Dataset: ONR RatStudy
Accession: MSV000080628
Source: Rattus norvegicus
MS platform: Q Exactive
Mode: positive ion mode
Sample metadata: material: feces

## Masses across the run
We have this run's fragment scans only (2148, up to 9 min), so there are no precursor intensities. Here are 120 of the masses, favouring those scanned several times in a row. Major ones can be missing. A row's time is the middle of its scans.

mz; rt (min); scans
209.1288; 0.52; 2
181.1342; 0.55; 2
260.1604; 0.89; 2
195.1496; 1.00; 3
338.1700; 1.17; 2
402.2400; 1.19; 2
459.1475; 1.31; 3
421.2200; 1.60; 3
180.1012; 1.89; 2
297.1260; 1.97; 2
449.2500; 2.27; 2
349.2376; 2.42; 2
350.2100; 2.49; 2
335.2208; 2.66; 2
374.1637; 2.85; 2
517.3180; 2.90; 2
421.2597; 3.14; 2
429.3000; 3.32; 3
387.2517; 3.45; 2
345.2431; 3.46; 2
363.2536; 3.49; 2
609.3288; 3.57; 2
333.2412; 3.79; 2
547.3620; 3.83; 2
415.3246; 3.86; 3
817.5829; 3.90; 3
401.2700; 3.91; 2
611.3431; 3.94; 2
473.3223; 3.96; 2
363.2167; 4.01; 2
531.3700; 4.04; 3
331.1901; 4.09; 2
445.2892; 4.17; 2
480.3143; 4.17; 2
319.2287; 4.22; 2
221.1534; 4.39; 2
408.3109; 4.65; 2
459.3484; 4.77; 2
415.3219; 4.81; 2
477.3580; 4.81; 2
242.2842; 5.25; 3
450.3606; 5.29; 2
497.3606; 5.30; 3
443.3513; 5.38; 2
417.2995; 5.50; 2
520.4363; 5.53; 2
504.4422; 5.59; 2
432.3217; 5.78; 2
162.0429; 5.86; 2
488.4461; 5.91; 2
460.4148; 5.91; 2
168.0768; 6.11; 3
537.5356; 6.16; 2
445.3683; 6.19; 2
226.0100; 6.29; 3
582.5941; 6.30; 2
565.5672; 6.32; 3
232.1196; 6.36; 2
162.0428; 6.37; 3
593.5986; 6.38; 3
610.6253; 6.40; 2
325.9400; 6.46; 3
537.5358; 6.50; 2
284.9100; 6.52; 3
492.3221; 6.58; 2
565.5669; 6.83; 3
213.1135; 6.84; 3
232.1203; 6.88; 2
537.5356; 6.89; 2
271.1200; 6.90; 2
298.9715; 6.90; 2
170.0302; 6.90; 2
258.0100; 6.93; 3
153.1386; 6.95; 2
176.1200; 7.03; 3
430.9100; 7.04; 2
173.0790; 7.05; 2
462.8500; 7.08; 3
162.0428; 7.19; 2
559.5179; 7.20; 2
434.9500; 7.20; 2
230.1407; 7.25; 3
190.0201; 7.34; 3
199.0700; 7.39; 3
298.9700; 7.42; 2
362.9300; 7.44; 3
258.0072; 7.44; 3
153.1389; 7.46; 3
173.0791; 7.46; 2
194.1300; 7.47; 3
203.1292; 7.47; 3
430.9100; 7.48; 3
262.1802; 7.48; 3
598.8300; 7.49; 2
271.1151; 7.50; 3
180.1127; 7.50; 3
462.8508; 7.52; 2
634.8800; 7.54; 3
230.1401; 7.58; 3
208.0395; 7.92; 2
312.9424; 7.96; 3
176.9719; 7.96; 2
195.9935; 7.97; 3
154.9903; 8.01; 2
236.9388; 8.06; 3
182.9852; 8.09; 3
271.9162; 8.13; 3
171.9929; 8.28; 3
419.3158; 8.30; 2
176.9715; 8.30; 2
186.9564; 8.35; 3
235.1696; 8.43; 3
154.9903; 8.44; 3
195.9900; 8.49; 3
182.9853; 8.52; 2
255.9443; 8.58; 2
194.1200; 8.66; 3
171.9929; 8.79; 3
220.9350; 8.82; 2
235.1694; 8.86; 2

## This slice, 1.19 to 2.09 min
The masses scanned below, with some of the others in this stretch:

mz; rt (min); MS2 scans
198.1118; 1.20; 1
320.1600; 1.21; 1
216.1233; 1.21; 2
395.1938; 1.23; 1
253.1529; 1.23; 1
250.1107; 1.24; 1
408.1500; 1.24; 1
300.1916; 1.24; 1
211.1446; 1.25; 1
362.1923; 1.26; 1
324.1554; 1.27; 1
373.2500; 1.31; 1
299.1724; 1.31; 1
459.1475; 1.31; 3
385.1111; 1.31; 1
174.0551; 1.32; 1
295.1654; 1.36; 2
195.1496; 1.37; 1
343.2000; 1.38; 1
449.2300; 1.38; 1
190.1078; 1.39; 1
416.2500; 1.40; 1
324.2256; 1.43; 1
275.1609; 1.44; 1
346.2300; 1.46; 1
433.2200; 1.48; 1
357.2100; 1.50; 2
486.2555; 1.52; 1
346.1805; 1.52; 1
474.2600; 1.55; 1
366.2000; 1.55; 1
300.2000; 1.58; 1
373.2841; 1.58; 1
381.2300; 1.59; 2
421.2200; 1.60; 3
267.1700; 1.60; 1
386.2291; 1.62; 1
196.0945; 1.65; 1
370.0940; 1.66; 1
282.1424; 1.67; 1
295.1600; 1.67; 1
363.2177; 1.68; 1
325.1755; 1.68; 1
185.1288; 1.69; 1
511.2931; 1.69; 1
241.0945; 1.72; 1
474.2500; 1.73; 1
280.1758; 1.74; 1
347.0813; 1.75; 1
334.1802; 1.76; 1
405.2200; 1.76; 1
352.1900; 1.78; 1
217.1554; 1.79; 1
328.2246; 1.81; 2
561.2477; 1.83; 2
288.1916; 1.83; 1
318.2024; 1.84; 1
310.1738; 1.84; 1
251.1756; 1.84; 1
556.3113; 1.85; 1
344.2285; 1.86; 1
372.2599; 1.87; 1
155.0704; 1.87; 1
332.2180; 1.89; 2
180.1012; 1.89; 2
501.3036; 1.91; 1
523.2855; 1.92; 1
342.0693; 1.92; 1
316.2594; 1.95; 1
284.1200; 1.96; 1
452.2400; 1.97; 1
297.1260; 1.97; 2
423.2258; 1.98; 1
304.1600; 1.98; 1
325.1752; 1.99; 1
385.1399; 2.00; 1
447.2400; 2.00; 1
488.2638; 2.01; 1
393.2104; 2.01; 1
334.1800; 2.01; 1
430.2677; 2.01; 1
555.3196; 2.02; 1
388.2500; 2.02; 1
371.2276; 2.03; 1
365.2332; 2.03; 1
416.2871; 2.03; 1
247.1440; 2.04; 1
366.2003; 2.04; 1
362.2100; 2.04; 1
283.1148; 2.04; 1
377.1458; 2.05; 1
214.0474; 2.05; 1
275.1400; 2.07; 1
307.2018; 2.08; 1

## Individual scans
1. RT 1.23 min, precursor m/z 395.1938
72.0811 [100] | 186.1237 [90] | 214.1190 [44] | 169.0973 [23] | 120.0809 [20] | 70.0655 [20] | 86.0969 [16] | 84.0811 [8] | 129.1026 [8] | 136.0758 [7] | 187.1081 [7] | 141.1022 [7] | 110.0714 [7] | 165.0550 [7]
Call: Tentatively Asn-Val-Tyr, CC(C)C(NC(=O)C(N)CC(N)=O)C(=O)NC(Cc1ccc(O)cc1)C(=O)O or a related isomer (C18H26N4O6, [M+H]+). Confidence 0.53.
Assigned peaks: 70.0655 C4H8N+ | 72.0811 C4H10N+ | 84.0811 C5H10N+ | 86.0969 C5H12N+ | 110.0714 C5H8N3+ | 120.0809 C8H10N+ | 129.1026 C6H13N2O+ | 136.0758 C8H10NO+ | 141.1022 C7H13N2O+ | 165.0550 C9H9O3+ | 169.0973 C8H13N2O2+ | 186.1237 C8H16N3O2+ | 187.1081 C8H15N2O3+ | 214.1190 C9H16N3O3+

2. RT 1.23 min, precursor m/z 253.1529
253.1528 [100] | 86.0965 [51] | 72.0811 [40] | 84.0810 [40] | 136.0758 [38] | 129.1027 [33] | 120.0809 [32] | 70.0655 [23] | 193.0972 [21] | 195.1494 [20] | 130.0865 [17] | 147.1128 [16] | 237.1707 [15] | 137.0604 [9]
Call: Ion formula probably C11H22N2NaO3+. Confidence 0.50.
Assigned peaks: 70.0655 C4H8N+ | 72.0811 C4H10N+ | 84.0810 C5H10N+ | 86.0965 C5H12N+ | 120.0809 C8H10N+ | 129.1027 C6H13N2O+ | 130.0865 C6H12NO2+ | 136.0758 C8H10NO+ | 137.0604 C8H9O2+ | 147.1128 C6H15N2O2+ | 195.1494 C11H19N2O+ | 253.1528 precursor

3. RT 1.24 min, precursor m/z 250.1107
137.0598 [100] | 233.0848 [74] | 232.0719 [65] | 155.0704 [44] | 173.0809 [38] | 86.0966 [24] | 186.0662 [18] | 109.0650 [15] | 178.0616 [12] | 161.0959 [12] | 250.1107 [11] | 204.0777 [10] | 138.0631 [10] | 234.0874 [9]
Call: Ion formula probably C10H20NO4S+. Confidence 0.87.
Assigned peaks: 109.0650 C7H9O+ | 137.0598 C8H9O2+ | 155.0704 C8H11O3+ | 173.0809 C8H13O4+ (C2H7NS lost) | 233.0848 C10H17O4S+ (NH3 lost) | 250.1107 precursor

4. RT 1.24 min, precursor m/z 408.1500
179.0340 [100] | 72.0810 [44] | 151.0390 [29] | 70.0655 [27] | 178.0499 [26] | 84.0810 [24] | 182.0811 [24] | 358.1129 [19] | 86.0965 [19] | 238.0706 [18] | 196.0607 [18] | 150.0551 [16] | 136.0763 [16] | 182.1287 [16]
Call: Likely formula C16H25NO11 ([M+H]+, ion C16H26NO11+). Confidence 0.93.
Assigned peaks: 70.0655 C4H8N+ | 72.0810 C4H10N+ | 84.0810 C5H10N+ | 86.0965 C5H12N+ | 136.0763 C8H10NO+ | 150.0551 C8H8NO2+ | 151.0390 C8H7O3+ | 178.0499 C9H8NO3+ | 179.0340 C9H7O4+ | 182.0811 C9H12NO3+ | 196.0607 C9H10NO4+ | 358.1129 C15H20NO9+
Structure candidates for C16H25NO11 [M+H]+, most likely first: COC1(C(=O)O)CC(O)C(NC(C)=O)C(C(OC(C)=O)C(O)COC(C)=O)O1 (in silico): 0.06 | COC1(C(=O)O)CC(OC(C)=O)C(NC(C)=O)C(C(O)C(O)COC(C)=O)O1: 0.03 | COC(COC(C)=O)C(OC(C)=O)C1OC(O)(C(=O)O)CC(O)C1NC(C)=O (in silico): 0.03 | other: 0.88

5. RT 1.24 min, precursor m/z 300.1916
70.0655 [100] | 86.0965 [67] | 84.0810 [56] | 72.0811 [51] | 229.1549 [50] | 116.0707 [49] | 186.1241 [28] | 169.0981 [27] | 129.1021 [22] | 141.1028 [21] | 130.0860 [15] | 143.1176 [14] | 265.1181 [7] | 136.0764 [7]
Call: Likely formula C14H25N3O4 ([M+H]+, ion C14H26N3O4+). Confidence 0.95. Likely class: Carboxylic acids and derivatives.
Assigned peaks: 70.0655 C4H8N+ | 72.0811 C4H10N+ | 84.0810 C5H10N+ | 86.0965 C5H12N+ | 116.0707 C5H10NO2+ | 129.1021 C6H13N2O+ | 130.0860 C6H12NO2+ | 136.0764 C8H10NO+ | 141.1028 C7H13N2O+ | 143.1176 C7H15N2O+ | 169.0981 C8H13N2O2+ | 186.1241 C8H16N3O2+ | 229.1549 C11H21N2O3+ (C3H5NO lost)
Structure candidates for C14H25N3O4 [M+H]+, most likely first: Ala-Ile-Pro, CCC(C)C(NC(=O)C(C)N)C(=O)N1CCCC1C(=O)O: 0.17 | Ile-Ala-Pro, CCC(C)C(N)C(=O)NC(C)C(=O)N1CCCC1C(=O)O: 0.07 | Leu-Ala-Pro, CC(C)CC(N)C(=O)NC(C)C(=O)N1CCCC1C(=O)O: 0.06 | other: 0.70

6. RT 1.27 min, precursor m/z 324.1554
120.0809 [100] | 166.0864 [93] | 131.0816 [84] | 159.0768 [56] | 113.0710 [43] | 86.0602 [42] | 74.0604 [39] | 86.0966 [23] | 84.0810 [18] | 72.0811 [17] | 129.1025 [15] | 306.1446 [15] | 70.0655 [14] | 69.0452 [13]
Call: Tentatively Gly-Thr-Phe, CC(O)C(NC(=O)CN)C(=O)NC(Cc1ccccc1)C(=O)O or a related isomer (C15H21N3O5, [M+H]+). Confidence 0.63. Likely class: Carboxylic acids and derivatives.
Assigned peaks: 69.0452 C3H5N2+ | 70.0655 C4H8N+ | 72.0811 C4H10N+ | 74.0604 C3H8NO+ | 84.0810 C5H10N+ | 86.0602 C4H8NO+ | 86.0966 C5H12N+ | 113.0710 C5H9N2O+ | 120.0809 C8H10N+ | 129.1025 C6H13N2O+ | 131.0816 C5H11N2O2+ | 159.0768 C6H11N2O3+ | 166.0864 C9H12NO2+ | 306.1446 C15H20N3O4+ (H2O lost)

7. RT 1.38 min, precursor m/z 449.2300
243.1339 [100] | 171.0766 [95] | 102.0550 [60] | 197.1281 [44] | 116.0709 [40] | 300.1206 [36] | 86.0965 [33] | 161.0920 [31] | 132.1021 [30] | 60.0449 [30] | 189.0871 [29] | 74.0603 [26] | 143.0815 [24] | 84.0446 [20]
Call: Formula candidates: C23H33N2O7+ 0.10. Small ions: 161.0920 C6H13N2O3+, 143.0815 C6H11N2O2+, 116.0709 C5H10NO2+, 102.0550 C4H8NO2+, 86.0965 C5H12N+, 84.0446 C4H6NO+, 74.0603 C3H8NO+, 60.0449 C2H6NO+. Commonly read as 86.0965 (leucine or isoleucine immonium), 84.0446 (glutamate or glutamine fragment), though other structures fit.

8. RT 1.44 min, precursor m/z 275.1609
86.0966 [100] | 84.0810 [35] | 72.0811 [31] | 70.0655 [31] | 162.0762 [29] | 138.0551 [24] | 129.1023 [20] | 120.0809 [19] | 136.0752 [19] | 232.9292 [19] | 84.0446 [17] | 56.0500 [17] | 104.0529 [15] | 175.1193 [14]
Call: Likely formula C12H22N2O5 ([M+H]+, ion C12H23N2O5+). Confidence 0.95.
Assigned peaks: 56.0500 C3H6N+ | 70.0655 C4H8N+ | 72.0811 C4H10N+ | 84.0446 C4H6NO+ | 84.0810 C5H10N+ | 86.0966 C5H12N+ | 120.0809 C8H10N+ | 129.1023 C6H13N2O+ | 136.0752 C8H10NO+ | 138.0551 C7H8NO2+ | 162.0762 C6H12NO4+

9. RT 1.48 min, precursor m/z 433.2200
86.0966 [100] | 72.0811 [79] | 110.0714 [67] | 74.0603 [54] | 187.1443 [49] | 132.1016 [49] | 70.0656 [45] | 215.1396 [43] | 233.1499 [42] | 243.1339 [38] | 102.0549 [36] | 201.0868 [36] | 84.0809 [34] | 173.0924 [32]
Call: Small ions: 102.0549 C4H8NO2+, 86.0966 C5H12N+, 84.0809 C5H10N+, 74.0603 C3H8NO+, 72.0811 C4H10N+, 70.0656 C4H8N+. Commonly read as 86.0966 (leucine or isoleucine immonium), 84.0809 (lysine or pipecolate immonium), 70.0656 (proline immonium), though other structures fit.

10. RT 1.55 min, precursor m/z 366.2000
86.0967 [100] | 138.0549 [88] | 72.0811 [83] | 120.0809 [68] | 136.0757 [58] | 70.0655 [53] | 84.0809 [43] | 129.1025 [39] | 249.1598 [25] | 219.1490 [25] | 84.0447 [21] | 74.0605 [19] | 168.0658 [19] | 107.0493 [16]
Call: Likely formula C18H27N3O5 ([M+H]+, ion C18H28N3O5+). Confidence 0.94.
Assigned peaks: 70.0655 C4H8N+ | 72.0811 C4H10N+ | 74.0605 C3H8NO+ | 84.0447 C4H6NO+ | 84.0809 C5H10N+ | 86.0967 C5H12N+ | 107.0493 C7H7O+ | 120.0809 C8H10N+ | 129.1025 C6H13N2O+ | 136.0757 C8H10NO+ | 138.0549 C7H8NO2+ | 168.0658 C8H10NO3+ | 219.1490 C13H19N2O+ | 249.1598 C14H21N2O2+

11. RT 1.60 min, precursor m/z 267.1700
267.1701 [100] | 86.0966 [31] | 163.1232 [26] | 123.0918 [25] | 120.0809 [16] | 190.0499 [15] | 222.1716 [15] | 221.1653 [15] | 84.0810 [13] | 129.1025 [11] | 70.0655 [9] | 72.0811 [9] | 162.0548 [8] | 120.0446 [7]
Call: Ion formula probably C14H23N2O3+. Confidence 0.67.
Assigned peaks: 70.0655 C4H8N+ | 72.0811 C4H10N+ | 84.0810 C5H10N+ | 86.0966 C5H12N+ | 120.0446 C7H6NO+ | 120.0809 C8H10N+ | 123.0918 C7H11N2+ | 129.1025 C6H13N2O+ | 163.1232 C10H15N2+ | 221.1653 C13H21N2O+ (CH2O2 lost) | 222.1716 C13H22N2O+• | 267.1701 precursor

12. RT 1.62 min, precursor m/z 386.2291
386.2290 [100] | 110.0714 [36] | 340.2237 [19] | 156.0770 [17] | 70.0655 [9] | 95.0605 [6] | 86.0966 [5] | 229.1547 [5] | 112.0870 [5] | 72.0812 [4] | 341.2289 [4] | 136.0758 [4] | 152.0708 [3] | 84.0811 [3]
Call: Ion formula probably C18H32N3O6+. Confidence 0.74.
Assigned peaks: 70.0655 C4H8N+ | 72.0812 C4H10N+ | 84.0811 C5H10N+ | 86.0966 C5H12N+ | 95.0605 C5H7N2+ | 110.0714 C5H8N3+ | 112.0870 C5H10N3+ | 136.0758 C8H10NO+ | 152.0708 C8H10NO2+ | 156.0770 C6H10N3O2+ | 229.1547 C11H21N2O3+ | 340.2237 C17H30N3O4+ (CH2O2 lost) | 386.2290 precursor

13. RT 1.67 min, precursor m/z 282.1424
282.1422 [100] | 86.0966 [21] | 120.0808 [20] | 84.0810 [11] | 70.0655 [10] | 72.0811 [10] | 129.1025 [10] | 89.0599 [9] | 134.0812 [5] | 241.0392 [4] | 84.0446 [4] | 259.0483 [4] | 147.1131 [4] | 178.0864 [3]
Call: Likely formula C11H21N3O4 ([M+Na]+, ion C11H21N3NaO4+). Another ion of the same compound would help confirm this. Confidence 0.92.
Assigned peaks: 70.0655 C4H8N+ | 72.0811 C4H10N+ | 84.0446 C4H6NO+ | 84.0810 C5H10N+ | 86.0966 C5H12N+ | 89.0599 C4H9O2+ | 120.0808 C8H10N+ | 129.1025 C6H13N2O+ | 134.0812 C5H12NO3+ | 147.1131 C6H15N2O2+ | 178.0864 C10H12NO2+ | 282.1422 precursor

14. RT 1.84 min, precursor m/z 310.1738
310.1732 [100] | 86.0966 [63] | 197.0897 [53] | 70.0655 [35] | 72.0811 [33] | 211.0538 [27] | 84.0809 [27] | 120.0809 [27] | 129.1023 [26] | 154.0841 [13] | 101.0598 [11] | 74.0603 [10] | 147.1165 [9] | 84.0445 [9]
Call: Likely formula C13H25N3O4 ([M+Na]+, ion C13H25N3NaO4+). Confidence 0.91.
Assigned peaks: 70.0655 C4H8N+ | 72.0811 C4H10N+ | 74.0603 C3H8NO+ | 84.0445 C4H6NO+ | 84.0809 C5H10N+ | 86.0966 C5H12N+ | 101.0598 C5H9O2+ | 120.0809 C8H10N+ | 129.1023 C6H13N2O+ | 147.1165 C11H15+ | 154.0841 C6H13NNaO2+ | 197.0897 C7H14N2NaO3+ | 310.1732 precursor

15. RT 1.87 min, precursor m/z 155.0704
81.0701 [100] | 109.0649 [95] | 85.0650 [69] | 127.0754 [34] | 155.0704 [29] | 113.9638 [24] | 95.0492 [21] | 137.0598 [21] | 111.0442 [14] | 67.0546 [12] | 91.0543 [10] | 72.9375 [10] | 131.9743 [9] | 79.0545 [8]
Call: Ion formula C8H11O3+; adduct and structure open. Confidence 0.99.
Assigned peaks: 67.0546 C5H7+ (C3H4O3 lost) | 79.0545 C6H7+ (C2H4O3 lost) | 81.0701 C6H9+ (C2H2O3 lost) | 85.0650 C5H9O+ (C3H2O2 lost) | 91.0543 C7H7+ (CH2O2 + H2O lost) | 95.0492 C6H7O+ (C2H4O2 lost) | 109.0649 C7H9O+ (CH2O2 lost) | 111.0442 C6H7O2+ (C2H4O lost) | 127.0754 C7H11O2+ (CO lost) | 137.0598 C8H9O2+ (H2O lost) | 155.0704 precursor

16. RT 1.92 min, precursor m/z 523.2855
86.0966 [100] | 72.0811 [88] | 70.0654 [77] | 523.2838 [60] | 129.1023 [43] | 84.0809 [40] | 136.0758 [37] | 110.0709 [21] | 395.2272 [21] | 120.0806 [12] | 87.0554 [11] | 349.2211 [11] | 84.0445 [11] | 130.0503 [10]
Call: Likely formula C22H40N6O7 ([M+Na]+, ion C22H40N6NaO7+). Another ion of the same compound would help confirm this. Confidence 0.92.
Assigned peaks: 70.0654 C4H8N+ | 72.0811 C4H10N+ | 84.0445 C4H6NO+ | 84.0809 C5H10N+ | 86.0966 C5H12N+ | 87.0554 C3H7N2O+ | 110.0709 C5H8N3+ | 120.0806 C8H10N+ | 129.1023 C6H13N2O+ | 130.0503 C5H8NO3+ | 136.0758 C8H10NO+ | 523.2838 precursor

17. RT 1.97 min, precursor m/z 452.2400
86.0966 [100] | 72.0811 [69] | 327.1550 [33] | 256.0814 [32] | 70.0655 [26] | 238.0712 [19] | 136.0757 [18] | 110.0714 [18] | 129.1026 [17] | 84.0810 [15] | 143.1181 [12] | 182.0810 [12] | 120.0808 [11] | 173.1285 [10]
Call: Formula candidates: C22H34N3O7+ 0.11. Small ions: 129.1026 C6H13N2O+, 120.0808 C8H10N+, 86.0966 C5H12N+, 84.0810 C5H10N+, 72.0811 C4H10N+, 70.0655 C4H8N+. Commonly read as 86.0966 (leucine or isoleucine immonium), 84.0810 (lysine or pipecolate immonium), 70.0655 (proline immonium), though other structures fit.

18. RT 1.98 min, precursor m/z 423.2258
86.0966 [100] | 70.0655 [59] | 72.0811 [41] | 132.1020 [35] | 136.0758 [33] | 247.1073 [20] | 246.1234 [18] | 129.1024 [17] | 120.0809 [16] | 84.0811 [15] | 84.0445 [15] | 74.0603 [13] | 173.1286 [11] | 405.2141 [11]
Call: Likely formula C20H30N4O6 ([M+H]+, ion C20H31N4O6+). Confidence 0.97. Likely class: Polypeptides.
Assigned peaks: 70.0655 C4H8N+ | 72.0811 C4H10N+ | 74.0603 C3H8NO+ | 84.0445 C4H6NO+ | 84.0811 C5H10N+ | 86.0966 C5H12N+ | 120.0809 C8H10N+ | 129.1024 C6H13N2O+ | 132.1020 C6H14NO2+ | 136.0758 C8H10NO+ | 173.1286 C8H17N2O2+ | 246.1234 C13H16N3O2+ | 247.1073 C13H15N2O3+ | 405.2141 C20H29N4O5+ (H2O lost)
Structure candidates for C20H30N4O6 [M+H]+, most likely first: Gln-Tyr-Leu, CC(C)CC(NC(=O)C(Cc1ccc(O)cc1)NC(=O)C(N)CCC(N)=O)C(=O)O: 0.17 | Gln-Tyr-Ile, CCC(C)C(NC(=O)C(Cc1ccc(O)cc1)NC(=O)C(N)CCC(N)=O)C(=O)O: 0.14 | other: 0.69

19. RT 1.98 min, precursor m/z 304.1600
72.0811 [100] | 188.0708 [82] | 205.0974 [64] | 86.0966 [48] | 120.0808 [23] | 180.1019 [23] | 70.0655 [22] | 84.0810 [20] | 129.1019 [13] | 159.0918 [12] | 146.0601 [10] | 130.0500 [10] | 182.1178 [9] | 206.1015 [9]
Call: Small ions: 159.0918 C10H11N2+, 86.0966 C5H12N+, 84.0810 C5H10N+, 72.0811 C4H10N+, 70.0655 C4H8N+. Commonly read as 86.0966 (leucine or isoleucine immonium), 84.0810 (lysine or pipecolate immonium), 70.0655 (proline immonium), though other structures fit.

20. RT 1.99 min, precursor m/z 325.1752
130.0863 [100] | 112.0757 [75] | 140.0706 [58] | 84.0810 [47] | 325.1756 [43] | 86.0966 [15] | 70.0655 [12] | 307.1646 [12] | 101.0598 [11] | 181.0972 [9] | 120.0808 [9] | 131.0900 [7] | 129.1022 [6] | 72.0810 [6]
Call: Ion formula probably C16H25N2O5+. Confidence 0.63.
Assigned peaks: 70.0655 C4H8N+ | 72.0810 C4H10N+ | 84.0810 C5H10N+ | 86.0966 C5H12N+ | 101.0598 C5H9O2+ | 112.0757 C6H10NO+ | 120.0808 C8H10N+ | 129.1022 C6H13N2O+ | 130.0863 C6H12NO2+ | 140.0706 C7H10NO2+ | 181.0972 C9H13N2O2+ | 307.1646 C16H23N2O4+ (H2O lost) | 325.1756 precursor

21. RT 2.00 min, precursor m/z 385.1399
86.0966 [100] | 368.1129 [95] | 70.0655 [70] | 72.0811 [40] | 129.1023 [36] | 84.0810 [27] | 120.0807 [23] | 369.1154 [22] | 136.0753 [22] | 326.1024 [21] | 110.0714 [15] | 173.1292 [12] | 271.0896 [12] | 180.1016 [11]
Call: Formula candidates: C18H23ClN4NaO2+ 0.29. Precursor loses NH3 to 368.1129. Small ions: 120.0807 C8H10N+, 86.0966 C5H12N+, 84.0810 C5H10N+, 72.0811 C4H10N+, 70.0655 C4H8N+. Commonly read as 120.0807 (phenylalanine immonium), 86.0966 (leucine or isoleucine immonium), 84.0810 (lysine or pipecolate immonium), though other structures fit.

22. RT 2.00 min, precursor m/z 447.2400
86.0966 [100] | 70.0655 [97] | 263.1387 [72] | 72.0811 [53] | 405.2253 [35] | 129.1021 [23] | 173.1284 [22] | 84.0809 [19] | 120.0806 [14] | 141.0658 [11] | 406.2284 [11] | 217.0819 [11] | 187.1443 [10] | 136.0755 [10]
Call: Small ions: 141.0658 C6H9N2O2+, 120.0806 C8H10N+, 86.0966 C5H12N+, 84.0809 C5H10N+, 72.0811 C4H10N+, 70.0655 C4H8N+. Commonly read as 86.0966 (leucine or isoleucine immonium), 84.0809 (lysine or pipecolate immonium), 70.0655 (proline immonium), though other structures fit.

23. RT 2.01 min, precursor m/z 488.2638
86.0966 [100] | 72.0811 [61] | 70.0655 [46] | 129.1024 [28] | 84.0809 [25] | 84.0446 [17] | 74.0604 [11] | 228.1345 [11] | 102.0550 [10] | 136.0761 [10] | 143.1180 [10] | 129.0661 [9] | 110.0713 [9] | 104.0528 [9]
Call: Small ions: 136.0761 C8H10NO+, 102.0550 C4H8NO2+, 86.0966 C5H12N+, 84.0809 C5H10N+, 84.0446 C4H6NO+, 74.0604 C3H8NO+, 72.0811 C4H10N+, 70.0655 C4H8N+. Commonly read as 86.0966 (leucine or isoleucine immonium), 84.0809 (lysine or pipecolate immonium), 84.0446 (glutamate or glutamine fragment), though other structures fit.

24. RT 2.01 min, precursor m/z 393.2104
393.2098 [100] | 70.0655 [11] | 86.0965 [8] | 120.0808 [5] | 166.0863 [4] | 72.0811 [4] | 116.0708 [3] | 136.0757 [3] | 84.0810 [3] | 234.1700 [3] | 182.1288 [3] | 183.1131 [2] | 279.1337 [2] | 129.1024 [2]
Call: Small ions: 120.0808 C8H10N+, 116.0708 C5H10NO2+, 86.0965 C5H12N+, 84.0810 C5H10N+, 72.0811 C4H10N+, 70.0655 C4H8N+. Commonly read as 120.0808 (phenylalanine immonium), 86.0965 (leucine or isoleucine immonium), 84.0810 (lysine or pipecolate immonium), though other structures fit.

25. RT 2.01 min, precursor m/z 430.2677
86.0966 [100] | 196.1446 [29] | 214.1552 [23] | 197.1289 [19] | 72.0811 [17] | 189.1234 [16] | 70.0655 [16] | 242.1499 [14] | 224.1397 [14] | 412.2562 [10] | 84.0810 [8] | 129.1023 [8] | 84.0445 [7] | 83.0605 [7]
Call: Likely formula C19H35N5O6 ([M+H]+, ion C19H36N5O6+). Confidence 0.87.
Assigned peaks: 70.0655 C4H8N+ | 72.0811 C4H10N+ | 83.0605 C4H7N2+ | 84.0445 C4H6NO+ | 84.0810 C5H10N+ | 86.0966 C5H12N+ | 129.1023 C6H13N2O+ | 189.1234 C8H17N2O3+ | 196.1446 C10H18N3O+ | 197.1289 C10H17N2O2+ | 214.1552 C10H20N3O2+ | 224.1397 C11H18N3O2+ | 242.1499 C11H20N3O3+ | 412.2562 C19H34N5O5+ (H2O lost)
Structure candidates for C19H35N5O6 [M+H]+, most likely first: CC(C)CC(NC(=O)C(N)CCC(N)=O)C(=O)NC(CC(C)C)C(=O)NCC(=O)O: 0.17 | other: 0.83

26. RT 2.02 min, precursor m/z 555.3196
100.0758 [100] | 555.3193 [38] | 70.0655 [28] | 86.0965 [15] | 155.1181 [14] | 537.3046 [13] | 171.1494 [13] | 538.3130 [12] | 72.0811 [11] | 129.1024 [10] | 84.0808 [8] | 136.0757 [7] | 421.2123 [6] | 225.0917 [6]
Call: Ion formula probably C30H43N4O6+. This scan alone may not settle the call. Confidence 0.64.
Assigned peaks: 70.0655 C4H8N+ | 72.0811 C4H10N+ | 84.0808 C5H10N+ | 86.0965 C5H12N+ | 100.0758 C5H10NO+ | 129.1024 C6H13N2O+ | 136.0757 C8H10NO+ | 155.1181 C8H15N2O+ | 171.1494 C9H19N2O+ | 225.0917 C15H13O2+ | 421.2123 C25H29N2O4+ | 537.3046 C30H41N4O5+ (H2O lost) | 538.3130 C30H42N4O5+• | 555.3193 precursor

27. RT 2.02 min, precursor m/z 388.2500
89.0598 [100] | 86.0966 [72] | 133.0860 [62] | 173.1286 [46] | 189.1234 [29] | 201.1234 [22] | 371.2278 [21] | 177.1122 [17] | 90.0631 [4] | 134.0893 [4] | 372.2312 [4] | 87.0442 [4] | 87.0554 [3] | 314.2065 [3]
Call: Small ions: 89.0598 C4H9O2+, 86.0966 C5H12N+. Commonly read as 89.0598 (polyethylene glycol unit), 86.0966 (leucine or isoleucine immonium), though other structures fit.

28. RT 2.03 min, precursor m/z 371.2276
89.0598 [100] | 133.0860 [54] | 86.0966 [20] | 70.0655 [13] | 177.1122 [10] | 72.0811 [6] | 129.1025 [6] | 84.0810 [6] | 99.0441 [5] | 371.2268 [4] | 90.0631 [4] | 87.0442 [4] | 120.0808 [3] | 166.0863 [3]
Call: Formula candidates: C17H31N4O5+ 0.52. If right, neutral C17H30N4O5, [M+H]+. Assuming C17H31N4O5+: assigned product ions: 129.1025 C6H13N2O+, 99.0441 C5H7O2+, 86.0966 C5H12N+, 84.0810 C5H10N+, 72.0811 C4H10N+, 70.0655 C4H8N+.

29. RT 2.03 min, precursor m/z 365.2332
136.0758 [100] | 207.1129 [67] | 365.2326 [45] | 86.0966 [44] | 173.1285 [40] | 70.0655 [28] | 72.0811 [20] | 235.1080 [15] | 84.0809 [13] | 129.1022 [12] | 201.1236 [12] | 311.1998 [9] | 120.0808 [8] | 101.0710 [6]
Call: Small ions: 120.0808 C8H10N+, 101.0710 C4H9N2O+, 86.0966 C5H12N+, 84.0809 C5H10N+, 72.0811 C4H10N+, 70.0655 C4H8N+. Commonly read as 86.0966 (leucine or isoleucine immonium), 70.0655 (proline immonium), though other structures fit.

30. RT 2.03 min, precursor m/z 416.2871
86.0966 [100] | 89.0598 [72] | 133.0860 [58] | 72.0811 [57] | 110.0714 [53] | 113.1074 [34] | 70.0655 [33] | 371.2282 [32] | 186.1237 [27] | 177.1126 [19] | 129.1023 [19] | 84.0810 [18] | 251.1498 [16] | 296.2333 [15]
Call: Ion formula probably C18H42NO9+. This scan alone may not settle the call. Confidence 0.79.
Assigned peaks: 89.0598 C4H9O2+ | 133.0860 C6H13O3+ | 177.1126 C8H17O4+ | 371.2282 C16H35O9+ (C2H7N lost)

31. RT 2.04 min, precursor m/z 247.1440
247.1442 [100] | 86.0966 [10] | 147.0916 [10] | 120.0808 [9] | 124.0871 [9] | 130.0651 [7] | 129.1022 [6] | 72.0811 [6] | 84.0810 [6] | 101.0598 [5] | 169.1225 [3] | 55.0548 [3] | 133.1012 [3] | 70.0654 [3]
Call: Ion formula C14H19N2O2+; adduct and structure open. This scan alone may not settle the call. Confidence 0.94.
Assigned peaks: 55.0548 C4H7+ | 70.0654 C4H8N+ | 72.0811 C4H10N+ | 84.0810 C5H10N+ | 86.0966 C5H12N+ | 101.0598 C5H9O2+ | 120.0808 C8H10N+ | 129.1022 C6H13N2O+ | 130.0651 C9H8N+ | 133.1012 C10H13+ | 147.0916 C9H11N2+ | 169.1225 C10H17O2+ (C4H2N2 lost) | 247.1442 precursor

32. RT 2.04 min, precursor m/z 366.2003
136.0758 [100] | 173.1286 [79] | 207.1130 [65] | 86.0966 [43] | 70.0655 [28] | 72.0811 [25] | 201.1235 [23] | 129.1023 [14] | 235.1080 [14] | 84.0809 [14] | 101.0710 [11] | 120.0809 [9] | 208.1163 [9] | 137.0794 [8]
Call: Likely formula C18H27N3O5 ([M+H]+, ion C18H28N3O5+). Confidence 0.98.
Assigned peaks: 70.0655 C4H8N+ | 72.0811 C4H10N+ | 84.0809 C5H10N+ | 86.0966 C5H12N+ | 101.0710 C4H9N2O+ | 120.0809 C8H10N+ | 129.1023 C6H13N2O+ | 136.0758 C8H10NO+ | 173.1286 C8H17N2O2+ | 201.1235 C9H17N2O3+ | 207.1130 C11H15N2O2+ | 235.1080 C12H15N2O3+
Structure candidates for C18H27N3O5 [M+H]+, most likely first: Ala-Tyr-Leu, CC(C)CC(NC(=O)C(Cc1ccc(O)cc1)NC(=O)C(C)N)C(=O)O: 0.05 | Ala-Tyr-Ile, CCC(C)C(NC(=O)C(Cc1ccc(O)cc1)NC(=O)C(C)N)C(=O)O: 0.04 | Tyr-Ala-Leu, CC(C)CC(NC(=O)C(C)NC(=O)C(N)Cc1ccc(O)cc1)C(=O)O: 0.04 | other: 0.87

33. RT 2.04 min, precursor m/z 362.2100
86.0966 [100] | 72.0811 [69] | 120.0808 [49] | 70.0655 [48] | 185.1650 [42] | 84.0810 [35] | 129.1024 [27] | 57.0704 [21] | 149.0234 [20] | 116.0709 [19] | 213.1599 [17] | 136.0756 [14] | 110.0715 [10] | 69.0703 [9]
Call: Likely formula C16H31N3O4S ([M+H]+, ion C16H32N3O4S+). Confidence 0.87.
Assigned peaks: 57.0704 C4H9+ | 69.0703 C5H9+ | 70.0655 C4H8N+ | 72.0811 C4H10N+ | 84.0810 C5H10N+ | 86.0966 C5H12N+ | 110.0715 C5H8N3+ | 116.0709 C5H10NO2+ | 120.0808 C8H10N+ | 129.1024 C6H13N2O+ | 136.0756 C8H10NO+ | 149.0234 C8H5O3+ | 185.1650 C10H21N2O+ | 213.1599 C11H21N2O2+

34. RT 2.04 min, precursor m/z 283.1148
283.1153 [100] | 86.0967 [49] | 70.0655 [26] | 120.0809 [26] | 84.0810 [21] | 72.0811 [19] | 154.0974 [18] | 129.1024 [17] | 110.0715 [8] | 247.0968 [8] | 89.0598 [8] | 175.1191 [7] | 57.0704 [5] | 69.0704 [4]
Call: Small ions: 120.0809 C8H10N+, 89.0598 C4H9O2+, 84.0810 C5H10N+, 72.0811 C4H10N+, 70.0655 C4H8N+, 69.0704 C5H9+, 57.0704 C4H9+. Commonly read as 120.0809 (phenylalanine immonium), 89.0598 (polyethylene glycol unit), 84.0810 (lysine or pipecolate immonium), though other structures fit.

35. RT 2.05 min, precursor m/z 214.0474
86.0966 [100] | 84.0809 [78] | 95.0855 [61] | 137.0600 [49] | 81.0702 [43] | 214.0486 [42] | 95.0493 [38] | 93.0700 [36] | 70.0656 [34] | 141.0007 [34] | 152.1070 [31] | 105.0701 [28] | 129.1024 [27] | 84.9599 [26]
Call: Ion formula probably C10H9NNaO3+. This scan alone may not settle the call. Much of the strong signal is not assigned to this ion.

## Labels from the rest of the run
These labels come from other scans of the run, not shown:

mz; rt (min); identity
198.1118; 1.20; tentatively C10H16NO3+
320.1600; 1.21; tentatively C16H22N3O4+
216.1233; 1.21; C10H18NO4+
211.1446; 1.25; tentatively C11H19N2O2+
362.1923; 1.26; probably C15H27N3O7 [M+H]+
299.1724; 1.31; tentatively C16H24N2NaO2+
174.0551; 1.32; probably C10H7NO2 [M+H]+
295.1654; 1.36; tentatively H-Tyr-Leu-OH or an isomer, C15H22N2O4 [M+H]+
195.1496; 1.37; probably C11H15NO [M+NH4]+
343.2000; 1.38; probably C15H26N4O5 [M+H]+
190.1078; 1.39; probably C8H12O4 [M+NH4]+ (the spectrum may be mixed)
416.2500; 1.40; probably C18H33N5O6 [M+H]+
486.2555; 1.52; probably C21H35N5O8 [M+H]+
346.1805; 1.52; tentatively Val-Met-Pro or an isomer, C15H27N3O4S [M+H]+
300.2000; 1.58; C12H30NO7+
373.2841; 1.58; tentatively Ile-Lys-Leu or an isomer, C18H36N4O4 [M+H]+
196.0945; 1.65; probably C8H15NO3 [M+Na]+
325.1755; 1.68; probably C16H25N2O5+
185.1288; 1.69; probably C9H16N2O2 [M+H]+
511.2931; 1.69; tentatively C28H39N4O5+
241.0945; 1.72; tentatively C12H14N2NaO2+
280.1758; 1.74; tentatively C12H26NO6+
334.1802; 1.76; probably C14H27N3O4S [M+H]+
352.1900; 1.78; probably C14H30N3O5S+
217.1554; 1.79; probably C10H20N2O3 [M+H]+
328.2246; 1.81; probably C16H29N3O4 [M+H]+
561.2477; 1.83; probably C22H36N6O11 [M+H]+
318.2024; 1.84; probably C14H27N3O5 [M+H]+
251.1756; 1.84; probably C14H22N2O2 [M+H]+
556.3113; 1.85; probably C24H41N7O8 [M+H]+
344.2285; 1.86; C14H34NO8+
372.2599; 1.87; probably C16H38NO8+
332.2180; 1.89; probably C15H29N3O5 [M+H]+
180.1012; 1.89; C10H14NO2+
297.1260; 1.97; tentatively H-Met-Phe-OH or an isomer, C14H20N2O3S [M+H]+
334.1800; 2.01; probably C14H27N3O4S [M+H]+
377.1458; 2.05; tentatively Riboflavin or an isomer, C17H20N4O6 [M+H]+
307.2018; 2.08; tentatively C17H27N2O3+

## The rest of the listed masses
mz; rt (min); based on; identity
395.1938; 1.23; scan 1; tentatively Asn-Val-Tyr or an isomer, C18H26N4O6 [M+H]+
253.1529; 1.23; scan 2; tentatively C11H22N2NaO3+
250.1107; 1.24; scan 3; tentatively C10H20NO4S+
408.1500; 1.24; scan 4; probably C16H25NO11 [M+H]+
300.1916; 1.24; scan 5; probably C14H25N3O4 [M+H]+
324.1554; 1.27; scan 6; tentatively Gly-Thr-Phe or an isomer, C15H21N3O5 [M+H]+
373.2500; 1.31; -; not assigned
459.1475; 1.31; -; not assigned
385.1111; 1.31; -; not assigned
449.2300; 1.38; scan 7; not assigned
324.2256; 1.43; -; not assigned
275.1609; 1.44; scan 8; probably C12H22N2O5 [M+H]+
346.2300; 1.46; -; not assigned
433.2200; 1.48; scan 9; not assigned
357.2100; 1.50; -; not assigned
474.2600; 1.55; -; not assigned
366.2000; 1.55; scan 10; probably C18H27N3O5 [M+H]+
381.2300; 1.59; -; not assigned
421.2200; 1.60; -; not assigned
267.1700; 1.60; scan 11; tentatively C14H23N2O3+
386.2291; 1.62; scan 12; tentatively C18H32N3O6+
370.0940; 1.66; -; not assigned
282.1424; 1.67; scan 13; probably C11H21N3O4 [M+Na]+
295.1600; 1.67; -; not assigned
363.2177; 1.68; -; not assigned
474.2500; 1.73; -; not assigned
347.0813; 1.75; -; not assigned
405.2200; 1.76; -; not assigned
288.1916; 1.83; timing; probably [M+H]+ of the molecule that gives 310.1738 (C13H25N3O4)
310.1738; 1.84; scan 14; probably C13H25N3O4 [M+Na]+
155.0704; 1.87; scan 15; C8H11O3+
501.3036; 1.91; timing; probably [M+H]+ of the molecule that gives 523.2855 (C22H40N6O7)
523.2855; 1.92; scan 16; probably C22H40N6O7 [M+Na]+
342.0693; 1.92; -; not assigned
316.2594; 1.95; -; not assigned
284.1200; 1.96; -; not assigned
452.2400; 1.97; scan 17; not assigned
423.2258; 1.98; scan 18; probably C20H30N4O6 [M+H]+
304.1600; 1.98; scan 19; not assigned
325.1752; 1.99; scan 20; tentatively C16H25N2O5+
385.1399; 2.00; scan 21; not assigned
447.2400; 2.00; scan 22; not assigned
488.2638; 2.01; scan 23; not assigned
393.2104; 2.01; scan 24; not assigned
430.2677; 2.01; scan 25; probably C19H35N5O6 [M+H]+
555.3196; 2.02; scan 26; tentatively C30H43N4O6+
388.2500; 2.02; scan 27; not assigned
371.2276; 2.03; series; probably an ethoxylated polymer, one of a series with steps of C2H4O
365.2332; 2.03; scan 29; not assigned
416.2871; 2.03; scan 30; tentatively C18H42NO9+
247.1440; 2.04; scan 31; probably C14H19N2O2+
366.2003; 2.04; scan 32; probably C18H27N3O5 [M+H]+
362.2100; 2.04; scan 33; probably C16H31N3O4S [M+H]+
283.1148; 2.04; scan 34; not assigned
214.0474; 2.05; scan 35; tentatively C10H9NNaO3+ (the spectrum may be mixed)
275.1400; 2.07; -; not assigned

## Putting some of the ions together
- At 1.84 min, 2 masses probably come from one molecule, C13H25N3O4: 310.1738 [M+Na]+ and 288.1916 [M+H]+.
- At 1.92 min, 2 masses probably come from one molecule, C22H40N6O7: 523.2855 [M+Na]+ and 501.3036 [M+H]+.